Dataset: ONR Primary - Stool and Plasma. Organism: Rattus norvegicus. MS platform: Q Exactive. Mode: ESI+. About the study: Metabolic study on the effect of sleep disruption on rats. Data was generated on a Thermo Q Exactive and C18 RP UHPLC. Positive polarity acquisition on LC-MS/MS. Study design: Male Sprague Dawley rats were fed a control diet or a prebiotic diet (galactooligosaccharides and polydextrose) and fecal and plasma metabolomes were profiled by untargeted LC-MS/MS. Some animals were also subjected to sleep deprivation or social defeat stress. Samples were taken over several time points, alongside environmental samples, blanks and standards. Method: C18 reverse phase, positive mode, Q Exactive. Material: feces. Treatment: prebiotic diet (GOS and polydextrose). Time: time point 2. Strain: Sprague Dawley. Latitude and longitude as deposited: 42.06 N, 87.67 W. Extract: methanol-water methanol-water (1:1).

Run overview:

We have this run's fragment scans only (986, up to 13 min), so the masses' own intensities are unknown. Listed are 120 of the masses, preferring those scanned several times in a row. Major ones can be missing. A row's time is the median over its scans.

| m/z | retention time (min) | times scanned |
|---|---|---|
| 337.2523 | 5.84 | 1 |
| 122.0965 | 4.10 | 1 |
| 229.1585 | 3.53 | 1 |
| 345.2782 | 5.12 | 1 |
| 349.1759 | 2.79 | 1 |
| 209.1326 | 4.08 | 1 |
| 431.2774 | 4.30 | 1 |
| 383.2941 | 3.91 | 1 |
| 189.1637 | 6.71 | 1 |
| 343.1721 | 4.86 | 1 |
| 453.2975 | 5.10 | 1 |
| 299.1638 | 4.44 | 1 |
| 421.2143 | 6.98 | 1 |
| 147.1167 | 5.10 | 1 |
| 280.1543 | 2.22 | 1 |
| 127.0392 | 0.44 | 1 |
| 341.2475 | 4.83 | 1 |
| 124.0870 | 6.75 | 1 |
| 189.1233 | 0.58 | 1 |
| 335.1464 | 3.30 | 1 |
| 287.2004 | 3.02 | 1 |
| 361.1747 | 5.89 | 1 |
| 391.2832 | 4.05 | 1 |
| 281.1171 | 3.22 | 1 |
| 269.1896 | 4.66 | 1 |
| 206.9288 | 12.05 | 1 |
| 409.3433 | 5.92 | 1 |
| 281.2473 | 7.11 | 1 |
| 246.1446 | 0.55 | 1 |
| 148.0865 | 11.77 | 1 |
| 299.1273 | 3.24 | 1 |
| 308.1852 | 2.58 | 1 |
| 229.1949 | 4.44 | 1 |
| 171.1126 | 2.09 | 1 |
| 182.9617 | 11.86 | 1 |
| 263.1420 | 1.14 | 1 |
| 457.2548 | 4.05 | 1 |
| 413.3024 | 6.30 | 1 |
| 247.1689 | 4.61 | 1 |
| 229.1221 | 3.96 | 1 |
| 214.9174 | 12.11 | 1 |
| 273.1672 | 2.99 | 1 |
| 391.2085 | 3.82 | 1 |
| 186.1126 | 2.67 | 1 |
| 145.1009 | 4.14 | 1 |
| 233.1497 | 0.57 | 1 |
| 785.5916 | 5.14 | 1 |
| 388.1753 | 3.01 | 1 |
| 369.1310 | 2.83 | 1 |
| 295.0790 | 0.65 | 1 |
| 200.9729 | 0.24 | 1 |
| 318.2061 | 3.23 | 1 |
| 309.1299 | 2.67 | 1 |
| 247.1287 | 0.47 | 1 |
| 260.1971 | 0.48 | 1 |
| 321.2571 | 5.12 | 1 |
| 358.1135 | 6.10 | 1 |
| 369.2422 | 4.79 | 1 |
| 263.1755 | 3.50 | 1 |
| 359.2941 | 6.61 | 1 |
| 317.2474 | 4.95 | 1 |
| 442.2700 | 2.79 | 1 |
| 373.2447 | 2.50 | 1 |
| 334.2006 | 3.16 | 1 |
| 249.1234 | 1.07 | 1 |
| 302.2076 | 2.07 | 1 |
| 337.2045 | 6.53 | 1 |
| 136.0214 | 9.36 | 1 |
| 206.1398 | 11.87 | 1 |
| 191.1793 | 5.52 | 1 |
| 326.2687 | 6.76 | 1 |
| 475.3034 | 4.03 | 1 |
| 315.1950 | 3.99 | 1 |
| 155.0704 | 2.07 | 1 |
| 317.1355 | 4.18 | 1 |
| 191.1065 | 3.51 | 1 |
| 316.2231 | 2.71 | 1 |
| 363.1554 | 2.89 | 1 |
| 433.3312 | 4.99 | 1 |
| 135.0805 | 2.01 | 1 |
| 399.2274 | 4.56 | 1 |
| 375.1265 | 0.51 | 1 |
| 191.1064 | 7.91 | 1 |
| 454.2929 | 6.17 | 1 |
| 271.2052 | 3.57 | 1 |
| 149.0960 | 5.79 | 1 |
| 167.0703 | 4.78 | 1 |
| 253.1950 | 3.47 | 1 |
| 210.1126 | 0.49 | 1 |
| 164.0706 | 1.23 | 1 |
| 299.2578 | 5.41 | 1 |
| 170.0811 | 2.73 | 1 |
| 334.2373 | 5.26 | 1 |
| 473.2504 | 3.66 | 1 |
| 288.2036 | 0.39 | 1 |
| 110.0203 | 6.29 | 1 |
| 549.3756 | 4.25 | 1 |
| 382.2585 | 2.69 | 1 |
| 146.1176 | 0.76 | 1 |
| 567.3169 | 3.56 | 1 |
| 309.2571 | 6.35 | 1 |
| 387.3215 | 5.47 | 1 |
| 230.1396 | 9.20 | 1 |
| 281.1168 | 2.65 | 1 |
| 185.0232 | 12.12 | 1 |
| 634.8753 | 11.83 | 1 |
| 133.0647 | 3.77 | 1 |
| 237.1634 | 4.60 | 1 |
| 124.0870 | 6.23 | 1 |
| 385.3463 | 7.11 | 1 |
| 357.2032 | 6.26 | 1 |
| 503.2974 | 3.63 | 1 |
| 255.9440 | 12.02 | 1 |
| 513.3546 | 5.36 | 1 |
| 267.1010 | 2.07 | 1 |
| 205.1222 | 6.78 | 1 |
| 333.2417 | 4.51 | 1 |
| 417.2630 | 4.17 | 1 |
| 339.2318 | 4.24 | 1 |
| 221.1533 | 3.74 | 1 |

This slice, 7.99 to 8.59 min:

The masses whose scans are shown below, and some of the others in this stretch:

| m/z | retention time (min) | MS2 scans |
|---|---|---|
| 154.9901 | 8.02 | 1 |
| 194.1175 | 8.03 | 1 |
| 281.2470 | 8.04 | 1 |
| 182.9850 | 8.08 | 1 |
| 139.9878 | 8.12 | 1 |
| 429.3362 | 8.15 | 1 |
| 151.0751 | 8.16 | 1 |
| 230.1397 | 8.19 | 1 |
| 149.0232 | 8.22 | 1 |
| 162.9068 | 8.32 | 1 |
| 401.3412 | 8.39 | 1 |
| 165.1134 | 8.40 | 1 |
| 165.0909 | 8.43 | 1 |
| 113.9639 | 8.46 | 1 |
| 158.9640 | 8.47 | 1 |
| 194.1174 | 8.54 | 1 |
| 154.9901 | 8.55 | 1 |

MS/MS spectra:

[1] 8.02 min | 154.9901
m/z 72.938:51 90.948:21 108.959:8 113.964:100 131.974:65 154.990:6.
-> Reads as inorganic or metal-containing ion. (p = 0.80)

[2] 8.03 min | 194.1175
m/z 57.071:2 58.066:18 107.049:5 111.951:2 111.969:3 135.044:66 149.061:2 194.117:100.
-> [M]+ of C11H16NO2; best candidate, uncertain: (4-carboxyphenyl)methyl-trimethylazanium, C[N+](C)(C)Cc1ccc(C(=O)O)cc1. (p = 0.58).
Ranked candidates for C11H16NO2 [M]+:
  (4-carboxyphenyl)methyl-trimethylazanium, C[N+](C)(C)Cc1ccc(C(=O)O)cc1 0.58
  (3-carboxyphenyl)methyl-trimethylazanium, C[N+](C)(C)Cc1cccc(C(=O)O)c1 0.06
  not listed 0.36
Peak formulas, by exact mass:
  58.066 C3H8N+
  107.049 C7H7O+ (C4H9NO lost)
  135.044 C8H7O2+ (C3H9N lost)
  194.117 precursor

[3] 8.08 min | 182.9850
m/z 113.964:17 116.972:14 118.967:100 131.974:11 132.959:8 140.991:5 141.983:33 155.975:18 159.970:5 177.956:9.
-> Reads as inorganic or metal-containing ion. (p = 0.80)

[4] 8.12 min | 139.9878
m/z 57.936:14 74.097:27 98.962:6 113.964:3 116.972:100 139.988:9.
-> Reads as inorganic or metal-containing ion. (p = 0.80)

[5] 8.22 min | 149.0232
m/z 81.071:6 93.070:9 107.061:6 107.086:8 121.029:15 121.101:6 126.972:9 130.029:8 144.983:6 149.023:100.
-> Ion formula probably C8H5O3+.

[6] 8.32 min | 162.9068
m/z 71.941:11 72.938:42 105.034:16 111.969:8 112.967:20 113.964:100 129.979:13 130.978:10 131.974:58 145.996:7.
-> Reads as inorganic or metal-containing ion. (p = 0.80)

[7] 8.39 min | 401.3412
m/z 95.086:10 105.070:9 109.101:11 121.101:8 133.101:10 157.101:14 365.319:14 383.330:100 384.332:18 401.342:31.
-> Ion C27H45O2+, likely [M+H]+ of C27H44O2; structure open.

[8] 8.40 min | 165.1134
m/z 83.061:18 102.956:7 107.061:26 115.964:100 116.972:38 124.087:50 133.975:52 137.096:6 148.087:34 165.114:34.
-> Ion formula probably C8H13N4+. A better scan would help confirm this. Some main peaks are unassigned, so the spectrum may be mixed.

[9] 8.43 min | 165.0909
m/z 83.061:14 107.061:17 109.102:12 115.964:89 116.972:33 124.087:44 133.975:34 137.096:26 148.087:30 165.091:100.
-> Ion formula probably C10H13O2+.

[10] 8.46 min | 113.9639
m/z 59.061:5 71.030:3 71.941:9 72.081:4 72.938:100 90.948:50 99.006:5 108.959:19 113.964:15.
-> Reads as iron adduct ion (FeC2H4NO+). (p = 0.97)

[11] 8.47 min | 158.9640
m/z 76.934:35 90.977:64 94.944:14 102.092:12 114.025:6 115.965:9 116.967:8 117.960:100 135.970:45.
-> Reads as salt cluster ion. (p = 0.80)

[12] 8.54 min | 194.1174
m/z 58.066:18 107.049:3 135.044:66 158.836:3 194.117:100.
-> [M]+ of C11H16NO2; best candidate, uncertain: (4-carboxyphenyl)methyl-trimethylazanium, C[N+](C)(C)Cc1ccc(C(=O)O)cc1. (p = 0.58).
Ranked candidates for C11H16NO2 [M]+:
  (4-carboxyphenyl)methyl-trimethylazanium, C[N+](C)(C)Cc1ccc(C(=O)O)cc1 0.58
  (3-carboxyphenyl)methyl-trimethylazanium, C[N+](C)(C)Cc1cccc(C(=O)O)c1 0.06
  not listed 0.36
Peak formulas, by exact mass:
  58.066 C3H8N+
  107.049 C7H7O+ (C4H9NO lost)
  135.044 C8H7O2+ (C3H9N lost)
  194.117 precursor

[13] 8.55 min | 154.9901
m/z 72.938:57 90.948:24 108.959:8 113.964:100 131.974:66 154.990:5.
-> Reads as inorganic or metal-containing ion. (p = 0.80)

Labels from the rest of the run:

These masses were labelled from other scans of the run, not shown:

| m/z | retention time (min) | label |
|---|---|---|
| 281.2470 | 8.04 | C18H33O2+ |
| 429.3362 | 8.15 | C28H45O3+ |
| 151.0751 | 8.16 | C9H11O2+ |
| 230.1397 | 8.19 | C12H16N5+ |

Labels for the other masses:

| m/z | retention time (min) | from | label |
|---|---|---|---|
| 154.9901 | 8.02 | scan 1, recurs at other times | probably an inorganic or metal-containing ion (perhaps background, or a peak's tail) |
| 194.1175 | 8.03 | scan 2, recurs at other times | tentatively (4-carboxyphenyl)methyl-trimethylazanium, C11H16NO2 [M]+, usually a lab contaminant (perhaps background, or a peak's tail) |
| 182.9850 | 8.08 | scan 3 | probably an inorganic or metal-containing ion |
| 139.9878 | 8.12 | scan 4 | probably an inorganic or metal-containing ion |
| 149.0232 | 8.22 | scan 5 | tentatively C8H5O3+ |
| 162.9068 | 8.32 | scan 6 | probably an inorganic or metal-containing ion |
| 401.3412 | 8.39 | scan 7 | probably C27H44O2 [M+H]+ |
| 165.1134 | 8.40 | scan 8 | tentatively C8H13N4+ (the spectrum may be mixed) |
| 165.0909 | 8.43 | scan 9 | tentatively C10H13O2+ |
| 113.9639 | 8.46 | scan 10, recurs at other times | probably an iron adduct ion (perhaps background, or a peak's tail) |
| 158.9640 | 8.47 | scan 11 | probably a salt cluster ion |
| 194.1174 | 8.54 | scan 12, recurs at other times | tentatively (4-carboxyphenyl)methyl-trimethylazanium, C11H16NO2 [M]+, usually a lab contaminant (perhaps background, or a peak's tail) |
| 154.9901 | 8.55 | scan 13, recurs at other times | probably an inorganic or metal-containing ion (perhaps background, or a peak's tail) |